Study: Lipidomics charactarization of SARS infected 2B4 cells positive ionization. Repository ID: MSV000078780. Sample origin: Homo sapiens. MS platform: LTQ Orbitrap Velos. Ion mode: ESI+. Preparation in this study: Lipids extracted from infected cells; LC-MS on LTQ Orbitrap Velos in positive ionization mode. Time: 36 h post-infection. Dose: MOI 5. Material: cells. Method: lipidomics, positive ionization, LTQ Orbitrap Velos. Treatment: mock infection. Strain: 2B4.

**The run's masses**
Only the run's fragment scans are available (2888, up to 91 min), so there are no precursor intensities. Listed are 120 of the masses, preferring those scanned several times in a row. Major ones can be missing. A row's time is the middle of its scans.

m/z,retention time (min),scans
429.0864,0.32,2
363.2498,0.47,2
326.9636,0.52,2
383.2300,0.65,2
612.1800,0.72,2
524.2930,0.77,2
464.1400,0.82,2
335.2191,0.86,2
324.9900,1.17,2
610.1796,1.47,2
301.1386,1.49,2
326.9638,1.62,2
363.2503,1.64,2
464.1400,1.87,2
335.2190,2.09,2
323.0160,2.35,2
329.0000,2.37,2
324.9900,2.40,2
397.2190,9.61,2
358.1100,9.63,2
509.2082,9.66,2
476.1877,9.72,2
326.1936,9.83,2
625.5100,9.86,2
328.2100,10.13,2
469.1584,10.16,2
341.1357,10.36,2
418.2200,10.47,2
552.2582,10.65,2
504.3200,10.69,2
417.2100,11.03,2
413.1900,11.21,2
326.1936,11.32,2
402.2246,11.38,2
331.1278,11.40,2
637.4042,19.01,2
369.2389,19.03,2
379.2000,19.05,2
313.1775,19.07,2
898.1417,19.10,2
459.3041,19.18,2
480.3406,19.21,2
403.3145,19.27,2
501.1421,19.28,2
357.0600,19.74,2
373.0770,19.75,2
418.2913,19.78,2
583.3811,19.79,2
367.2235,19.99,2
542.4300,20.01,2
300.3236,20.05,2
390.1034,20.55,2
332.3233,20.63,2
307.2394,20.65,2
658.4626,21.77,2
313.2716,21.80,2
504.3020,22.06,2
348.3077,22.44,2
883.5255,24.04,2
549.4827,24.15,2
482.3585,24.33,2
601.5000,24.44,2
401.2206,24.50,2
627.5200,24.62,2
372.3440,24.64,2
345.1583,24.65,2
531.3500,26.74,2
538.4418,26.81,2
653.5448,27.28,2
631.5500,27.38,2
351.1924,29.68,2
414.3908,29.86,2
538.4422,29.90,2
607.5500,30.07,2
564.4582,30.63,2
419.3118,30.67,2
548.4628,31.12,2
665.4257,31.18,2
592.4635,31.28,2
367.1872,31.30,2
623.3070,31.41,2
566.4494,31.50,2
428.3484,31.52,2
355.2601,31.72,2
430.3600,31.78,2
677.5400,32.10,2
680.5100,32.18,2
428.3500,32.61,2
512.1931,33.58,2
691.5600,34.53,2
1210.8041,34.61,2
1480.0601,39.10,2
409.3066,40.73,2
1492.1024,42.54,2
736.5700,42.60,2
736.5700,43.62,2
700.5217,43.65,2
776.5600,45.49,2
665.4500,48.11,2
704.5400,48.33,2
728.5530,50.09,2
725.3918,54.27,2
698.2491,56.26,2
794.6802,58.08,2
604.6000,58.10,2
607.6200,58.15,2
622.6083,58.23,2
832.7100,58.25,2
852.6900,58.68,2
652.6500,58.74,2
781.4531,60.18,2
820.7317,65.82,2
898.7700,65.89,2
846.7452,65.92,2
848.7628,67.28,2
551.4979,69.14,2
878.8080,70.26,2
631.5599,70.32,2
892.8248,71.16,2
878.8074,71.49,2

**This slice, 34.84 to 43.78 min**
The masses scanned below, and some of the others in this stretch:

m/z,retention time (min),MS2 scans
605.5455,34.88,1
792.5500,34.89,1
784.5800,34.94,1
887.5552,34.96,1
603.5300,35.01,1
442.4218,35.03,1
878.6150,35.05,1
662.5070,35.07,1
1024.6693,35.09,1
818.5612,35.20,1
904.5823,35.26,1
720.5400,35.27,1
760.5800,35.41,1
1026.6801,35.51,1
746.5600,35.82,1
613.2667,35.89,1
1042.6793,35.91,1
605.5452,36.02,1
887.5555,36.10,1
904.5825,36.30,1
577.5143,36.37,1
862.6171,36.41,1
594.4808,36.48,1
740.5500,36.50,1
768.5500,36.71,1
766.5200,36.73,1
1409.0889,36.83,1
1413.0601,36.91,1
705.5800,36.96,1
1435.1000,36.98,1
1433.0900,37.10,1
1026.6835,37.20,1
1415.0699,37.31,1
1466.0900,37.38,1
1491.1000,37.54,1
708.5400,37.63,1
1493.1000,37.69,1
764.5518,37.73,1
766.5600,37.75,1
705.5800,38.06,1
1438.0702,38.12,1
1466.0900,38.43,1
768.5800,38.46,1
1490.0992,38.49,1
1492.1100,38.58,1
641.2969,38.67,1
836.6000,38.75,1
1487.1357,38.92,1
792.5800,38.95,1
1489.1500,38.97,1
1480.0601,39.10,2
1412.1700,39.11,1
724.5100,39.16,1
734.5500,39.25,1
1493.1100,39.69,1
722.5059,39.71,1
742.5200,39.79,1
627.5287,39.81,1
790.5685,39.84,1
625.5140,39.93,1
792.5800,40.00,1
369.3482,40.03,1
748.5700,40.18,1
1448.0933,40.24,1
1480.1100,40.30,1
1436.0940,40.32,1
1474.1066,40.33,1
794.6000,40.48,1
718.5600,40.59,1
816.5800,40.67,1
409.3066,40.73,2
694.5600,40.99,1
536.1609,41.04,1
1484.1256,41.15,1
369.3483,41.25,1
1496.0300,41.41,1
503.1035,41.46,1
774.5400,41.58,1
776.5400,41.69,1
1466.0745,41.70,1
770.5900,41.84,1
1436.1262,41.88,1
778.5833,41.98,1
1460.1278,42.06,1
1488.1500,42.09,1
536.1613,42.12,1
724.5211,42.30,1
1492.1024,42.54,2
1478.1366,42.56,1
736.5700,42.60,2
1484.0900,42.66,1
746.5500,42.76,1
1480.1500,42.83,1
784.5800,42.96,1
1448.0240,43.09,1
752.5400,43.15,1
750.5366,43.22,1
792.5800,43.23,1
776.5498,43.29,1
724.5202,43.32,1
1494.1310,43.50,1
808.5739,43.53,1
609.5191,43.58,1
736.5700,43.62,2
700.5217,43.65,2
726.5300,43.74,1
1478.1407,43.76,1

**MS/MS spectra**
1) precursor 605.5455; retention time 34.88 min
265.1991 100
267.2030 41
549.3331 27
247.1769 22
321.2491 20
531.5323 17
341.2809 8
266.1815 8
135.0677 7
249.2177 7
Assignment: The ion is C39H73O4+. A better scan would help confirm this.

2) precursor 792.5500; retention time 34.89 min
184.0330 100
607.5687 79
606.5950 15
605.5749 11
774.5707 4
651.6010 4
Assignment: Tentative composition C45H79NO8P+. A better scan would help confirm this.

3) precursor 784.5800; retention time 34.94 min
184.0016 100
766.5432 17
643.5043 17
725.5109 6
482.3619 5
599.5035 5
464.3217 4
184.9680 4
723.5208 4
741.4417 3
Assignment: Ion C44H83NO8P+, likely [M+H]+ of C44H82NO8P; structure open. A better scan would help confirm this.
Peak assignments: m/z 766.5432 C44H79O8P+•

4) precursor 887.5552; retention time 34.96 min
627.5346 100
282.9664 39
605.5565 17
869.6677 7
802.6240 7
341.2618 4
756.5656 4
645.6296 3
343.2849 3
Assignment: Tentative composition C47H84O13P+. A better scan would help confirm this.

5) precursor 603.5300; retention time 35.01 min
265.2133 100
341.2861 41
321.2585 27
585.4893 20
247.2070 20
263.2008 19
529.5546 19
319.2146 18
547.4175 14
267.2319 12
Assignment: Tentative composition C39H71O4+.

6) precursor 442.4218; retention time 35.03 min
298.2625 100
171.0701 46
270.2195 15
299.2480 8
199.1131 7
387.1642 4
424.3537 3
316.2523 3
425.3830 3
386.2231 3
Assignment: The ion is C27H56NO3+. A better scan would help confirm this.

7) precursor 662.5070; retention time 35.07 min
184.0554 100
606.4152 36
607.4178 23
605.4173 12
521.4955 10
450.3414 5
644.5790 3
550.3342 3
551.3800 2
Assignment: Tentative composition C36H73NO7P+. A better scan would help confirm this. Much of the strong signal is not assigned to this ion.

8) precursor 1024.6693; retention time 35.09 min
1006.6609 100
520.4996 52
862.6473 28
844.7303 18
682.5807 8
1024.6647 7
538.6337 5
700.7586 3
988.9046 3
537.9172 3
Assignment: Tentatively iGb3Cer d18:1/16:0, CCCCCCCCCCCCCC=CC(O)C(COC1OC(CO)C(OC2OC(CO)C(O)C(OC3OC(CO)C(O)C(O)C3O)C2O)C(O)C1O)NC(=O)CCCCCCCCCCCCCCC or a related isomer (C52H97NO18, [M+H]+).
Peak assignments: m/z 1024.6647 C52H98NO18+ (precursor) | m/z 1006.6609 C52H96NO17+ (loss of H2O) | m/z 862.6473 C51H90O10+•

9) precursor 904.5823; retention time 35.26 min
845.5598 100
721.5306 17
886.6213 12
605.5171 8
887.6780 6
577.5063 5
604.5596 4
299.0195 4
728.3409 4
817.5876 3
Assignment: Tentative composition C47H87NO13P+. A better scan would help confirm this.

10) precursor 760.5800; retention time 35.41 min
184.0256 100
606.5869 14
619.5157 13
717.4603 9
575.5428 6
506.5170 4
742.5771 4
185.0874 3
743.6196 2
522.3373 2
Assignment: Tentative composition C42H83NO8P+. A better scan would help confirm this.

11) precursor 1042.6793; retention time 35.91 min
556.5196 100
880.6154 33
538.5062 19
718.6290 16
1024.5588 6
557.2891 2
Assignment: Tentative composition C52H100NO19+. Much of the strong signal is not assigned to this ion.

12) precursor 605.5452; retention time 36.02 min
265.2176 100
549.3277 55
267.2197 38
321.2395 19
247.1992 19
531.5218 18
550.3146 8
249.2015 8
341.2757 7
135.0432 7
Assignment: The ion is C39H73O4+. A better scan would help confirm this.

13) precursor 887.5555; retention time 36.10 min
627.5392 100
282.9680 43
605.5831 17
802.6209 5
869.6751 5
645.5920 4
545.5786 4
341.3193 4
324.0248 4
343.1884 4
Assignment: Tentative composition C47H84O13P+. A better scan would help confirm this.

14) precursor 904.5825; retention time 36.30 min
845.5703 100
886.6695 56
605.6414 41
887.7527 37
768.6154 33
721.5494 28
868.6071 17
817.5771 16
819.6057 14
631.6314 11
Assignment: Tentative composition C47H87NO13P+. A better scan would help confirm this.
Peak assignments: m/z 845.5703 C45H84NO11P+• | m/z 721.5494 C43H78O6P+

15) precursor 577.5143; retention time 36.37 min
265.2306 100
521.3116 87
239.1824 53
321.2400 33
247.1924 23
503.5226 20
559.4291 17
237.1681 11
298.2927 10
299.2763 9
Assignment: The ion is C37H69O4+. A better scan would help confirm this.

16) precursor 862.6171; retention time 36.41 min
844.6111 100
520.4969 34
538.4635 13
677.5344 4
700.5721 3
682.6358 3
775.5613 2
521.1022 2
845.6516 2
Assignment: Likely the lipid Hex2Cer 34:1;O2 (C46H87NO13, [M+H]+).
Peak assignments: m/z 844.6111 C46H86NO12+ (loss of H2O)

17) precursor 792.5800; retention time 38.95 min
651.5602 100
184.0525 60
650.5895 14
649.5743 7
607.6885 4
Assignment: Tentative composition C46H83NO7P+. A better scan would help confirm this.

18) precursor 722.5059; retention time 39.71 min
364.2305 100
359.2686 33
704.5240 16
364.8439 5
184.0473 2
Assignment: Tentative composition C41H73NO7P+.

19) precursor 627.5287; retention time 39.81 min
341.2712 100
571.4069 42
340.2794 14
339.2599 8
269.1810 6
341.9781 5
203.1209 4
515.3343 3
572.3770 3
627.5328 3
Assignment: The ion is C41H71O4+. A better scan would help confirm this.

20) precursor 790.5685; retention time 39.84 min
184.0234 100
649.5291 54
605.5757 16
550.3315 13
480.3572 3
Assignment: Tentative composition C46H81NO7P+. A better scan would help confirm this.

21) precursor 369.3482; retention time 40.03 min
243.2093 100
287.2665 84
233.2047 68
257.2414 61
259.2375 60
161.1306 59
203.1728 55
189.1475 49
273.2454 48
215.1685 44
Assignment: Tentative composition C27H45+. Much of the strong signal is not assigned to this ion.

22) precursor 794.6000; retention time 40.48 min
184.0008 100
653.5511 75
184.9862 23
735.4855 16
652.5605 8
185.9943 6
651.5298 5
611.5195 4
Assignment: Ion C46H85NO7P+, likely [M+H]+ of C46H84NO7P; structure open. A better scan would help confirm this.
Peak assignments: m/z 185.9943 C6H5NO4P+ | m/z 184.9862 C6H4NO4P+•

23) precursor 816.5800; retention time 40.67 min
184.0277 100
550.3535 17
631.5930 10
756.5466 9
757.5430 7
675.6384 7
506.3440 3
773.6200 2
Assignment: A weak lead: PC O-38:5, C46H84NO7P, [M+Na]+. This ion alone may not settle the call.
Peak assignments: m/z 757.5430 C44H79NaO6P+ (loss of C2H5NO)

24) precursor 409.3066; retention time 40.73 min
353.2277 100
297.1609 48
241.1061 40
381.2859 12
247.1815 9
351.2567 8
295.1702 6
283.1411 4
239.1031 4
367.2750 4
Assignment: Tentative composition C28H41O2+. A better scan would help confirm this. Much of the strong signal is not assigned to this ion.

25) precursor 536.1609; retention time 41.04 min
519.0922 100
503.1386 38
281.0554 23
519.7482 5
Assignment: Likely siloxane background ion. A better scan would help confirm this.

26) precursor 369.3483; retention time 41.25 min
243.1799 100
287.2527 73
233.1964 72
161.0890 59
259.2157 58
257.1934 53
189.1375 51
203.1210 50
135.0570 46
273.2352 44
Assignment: The ion is C27H45+. A better scan would help confirm this. Much of the strong signal is not assigned to this ion.

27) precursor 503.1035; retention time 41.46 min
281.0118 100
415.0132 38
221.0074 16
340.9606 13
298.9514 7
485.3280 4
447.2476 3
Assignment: Likely siloxane background ion. A better scan would help confirm this.

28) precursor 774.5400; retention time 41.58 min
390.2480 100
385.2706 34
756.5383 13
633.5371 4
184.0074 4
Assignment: Tentative composition C45H77NO7P+. A better scan would help confirm this.

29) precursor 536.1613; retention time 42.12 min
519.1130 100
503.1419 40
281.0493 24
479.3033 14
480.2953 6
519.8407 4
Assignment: Likely siloxane background ion. A better scan would help confirm this.

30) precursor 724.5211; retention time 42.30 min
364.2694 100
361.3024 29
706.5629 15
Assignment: The ion is C41H75NO7P+. A better scan would help confirm this.

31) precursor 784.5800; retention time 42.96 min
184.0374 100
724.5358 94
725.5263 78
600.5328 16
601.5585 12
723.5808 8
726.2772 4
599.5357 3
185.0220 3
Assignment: Ion C44H83NO8P+, likely [M+H]+ of C44H82NO8P; structure open. A better scan would help confirm this.
Peak assignments: m/z 724.5358 C42H77O7P+• | m/z 600.5328 C39H70NO3+ | m/z 184.0374 C11H6NO2+

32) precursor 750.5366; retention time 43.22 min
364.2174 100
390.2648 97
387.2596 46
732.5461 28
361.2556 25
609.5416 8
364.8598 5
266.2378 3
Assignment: The ion is C43H77NO7P+. Likely class: Glycerophospholipids. A better scan would help confirm this.

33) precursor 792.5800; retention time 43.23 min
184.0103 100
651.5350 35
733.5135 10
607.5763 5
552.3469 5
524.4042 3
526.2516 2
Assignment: Tentative composition C46H83NO7P+. A better scan would help confirm this. Much of the strong signal is not assigned to this ion.

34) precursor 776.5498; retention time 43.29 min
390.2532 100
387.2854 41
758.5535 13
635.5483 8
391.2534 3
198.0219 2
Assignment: Tentative composition C45H79NO7P+. A better scan would help confirm this.
Peak assignments: m/z 635.5483 C40H76O3P+ | m/z 387.2854 C25H39O3+

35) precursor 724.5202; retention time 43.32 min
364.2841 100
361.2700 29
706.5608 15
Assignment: Tentative composition C41H75NO7P+. A better scan would help confirm this.

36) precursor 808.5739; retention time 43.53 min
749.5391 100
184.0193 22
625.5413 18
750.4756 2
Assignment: Tentative composition C44H84NNaO8P+. A better scan would help confirm this.
Peak assignments: m/z 749.5391 C42H79NaO7P+ (loss of C2H5NO)

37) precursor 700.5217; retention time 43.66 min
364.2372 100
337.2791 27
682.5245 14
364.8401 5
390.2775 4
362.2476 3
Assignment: The ion is C39H75NO7P+. Likely class: Glycerophospholipids. A better scan would help confirm this.

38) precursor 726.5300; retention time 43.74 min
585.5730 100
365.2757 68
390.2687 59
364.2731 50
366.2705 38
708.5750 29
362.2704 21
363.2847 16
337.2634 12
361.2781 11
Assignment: Tentative composition C41H75NO7P+. What was isolated is the M+2 isotope of that ion.

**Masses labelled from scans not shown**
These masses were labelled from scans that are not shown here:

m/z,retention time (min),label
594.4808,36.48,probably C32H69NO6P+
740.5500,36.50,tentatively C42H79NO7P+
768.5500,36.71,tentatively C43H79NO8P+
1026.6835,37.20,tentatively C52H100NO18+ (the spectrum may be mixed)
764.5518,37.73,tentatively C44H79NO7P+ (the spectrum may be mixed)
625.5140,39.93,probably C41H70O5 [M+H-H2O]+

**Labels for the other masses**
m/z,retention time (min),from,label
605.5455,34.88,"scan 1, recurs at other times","probably C39H73O4+ (perhaps background, or a peak's tail)"
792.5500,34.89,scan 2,tentatively C45H79NO8P+
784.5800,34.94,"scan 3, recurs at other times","probably C44H82NO8P [M+H]+ (perhaps background, or a peak's tail)"
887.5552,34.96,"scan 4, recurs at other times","tentatively C47H84O13P+ (perhaps background, or a peak's tail)"
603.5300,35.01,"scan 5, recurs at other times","tentatively C39H71O4+ (perhaps background, or a peak's tail)"
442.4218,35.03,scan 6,probably C27H56NO3+
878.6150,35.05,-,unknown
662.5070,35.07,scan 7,tentatively C36H73NO7P+ (the spectrum may be mixed)
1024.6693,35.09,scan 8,"tentatively iGb3Cer d18:1/16:0 or an isomer, C52H97NO18 [M+H]+"
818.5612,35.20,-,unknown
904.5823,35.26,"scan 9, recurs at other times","tentatively C47H87NO13P+ (perhaps background, or a peak's tail)"
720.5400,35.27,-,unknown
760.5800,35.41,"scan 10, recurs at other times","tentatively C42H83NO8P+ (perhaps background, or a peak's tail)"
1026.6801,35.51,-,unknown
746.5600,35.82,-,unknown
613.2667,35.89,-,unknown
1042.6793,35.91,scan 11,tentatively C52H100NO19+ (the spectrum may be mixed)
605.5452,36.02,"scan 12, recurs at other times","probably C39H73O4+ (perhaps background, or a peak's tail)"
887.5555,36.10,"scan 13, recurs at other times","tentatively C47H84O13P+ (perhaps background, or a peak's tail)"
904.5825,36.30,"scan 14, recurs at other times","tentatively C47H87NO13P+ (perhaps background, or a peak's tail)"
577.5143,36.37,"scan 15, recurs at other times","probably C37H69O4+ (perhaps background, or a peak's tail)"
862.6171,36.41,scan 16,"likely Hex2Cer 34:1;O2, C46H87NO13 [M+H]+"
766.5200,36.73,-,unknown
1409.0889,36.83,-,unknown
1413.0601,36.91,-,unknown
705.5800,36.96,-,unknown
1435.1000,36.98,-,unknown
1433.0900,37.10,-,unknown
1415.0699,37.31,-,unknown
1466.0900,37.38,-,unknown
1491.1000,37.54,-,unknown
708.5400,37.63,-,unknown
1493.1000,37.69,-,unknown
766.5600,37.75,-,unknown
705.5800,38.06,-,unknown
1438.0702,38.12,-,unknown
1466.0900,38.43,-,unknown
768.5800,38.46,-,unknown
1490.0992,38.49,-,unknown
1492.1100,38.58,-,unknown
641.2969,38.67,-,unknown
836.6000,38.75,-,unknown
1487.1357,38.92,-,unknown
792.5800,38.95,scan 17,tentatively C46H83NO7P+
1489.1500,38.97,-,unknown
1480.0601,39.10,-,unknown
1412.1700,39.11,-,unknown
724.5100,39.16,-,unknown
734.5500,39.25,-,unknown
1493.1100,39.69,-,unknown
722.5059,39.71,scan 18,tentatively C41H73NO7P+
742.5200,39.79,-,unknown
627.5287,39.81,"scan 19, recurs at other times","probably C41H71O4+ (perhaps background, or a peak's tail)"
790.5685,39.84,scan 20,tentatively C46H81NO7P+
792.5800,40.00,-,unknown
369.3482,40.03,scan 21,tentatively C27H45+ (the spectrum may be mixed)
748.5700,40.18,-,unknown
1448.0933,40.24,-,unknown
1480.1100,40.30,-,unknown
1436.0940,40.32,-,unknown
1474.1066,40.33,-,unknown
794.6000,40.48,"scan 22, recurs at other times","probably C46H84NO7P [M+H]+ (perhaps background, or a peak's tail)"
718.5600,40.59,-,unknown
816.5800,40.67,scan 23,"tentatively PC O-38:5, C46H84NO7P [M+Na]+"
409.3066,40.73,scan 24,tentatively C28H41O2+ (the spectrum may be mixed)
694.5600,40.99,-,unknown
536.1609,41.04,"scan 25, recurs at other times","probably a siloxane background ion (perhaps background, or a peak's tail)"
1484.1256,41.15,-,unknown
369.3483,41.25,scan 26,probably C27H45+ (the spectrum may be mixed)
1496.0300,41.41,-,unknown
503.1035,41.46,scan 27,probably a siloxane background ion
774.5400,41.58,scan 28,tentatively C45H77NO7P+
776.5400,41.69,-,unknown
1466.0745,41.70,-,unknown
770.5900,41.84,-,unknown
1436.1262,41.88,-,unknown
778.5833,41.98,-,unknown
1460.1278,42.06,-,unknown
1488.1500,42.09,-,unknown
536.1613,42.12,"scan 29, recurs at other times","probably a siloxane background ion (perhaps background, or a peak's tail)"
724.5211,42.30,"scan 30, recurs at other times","probably C41H75NO7P+ (perhaps background, or a peak's tail)"
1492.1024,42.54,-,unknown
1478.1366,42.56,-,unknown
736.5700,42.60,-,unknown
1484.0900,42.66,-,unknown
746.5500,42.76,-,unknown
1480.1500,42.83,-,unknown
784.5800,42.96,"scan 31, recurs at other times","probably C44H82NO8P [M+H]+ (perhaps background, or a peak's tail)"
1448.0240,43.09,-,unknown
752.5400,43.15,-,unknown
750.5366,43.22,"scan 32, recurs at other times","probably C43H77NO7P+ (perhaps background, or a peak's tail)"
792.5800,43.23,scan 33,tentatively C46H83NO7P+ (the spectrum may be mixed)
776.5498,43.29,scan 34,tentatively C45H79NO7P+
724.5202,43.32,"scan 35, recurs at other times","tentatively C41H75NO7P+ (perhaps background, or a peak's tail)"
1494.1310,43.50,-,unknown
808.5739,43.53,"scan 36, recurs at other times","tentatively C44H84NNaO8P+ (perhaps background, or a peak's tail)"
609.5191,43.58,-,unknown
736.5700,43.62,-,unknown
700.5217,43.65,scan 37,probably C39H75NO7P+
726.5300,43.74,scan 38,perhaps an isotope peak of C41H75NO7P+
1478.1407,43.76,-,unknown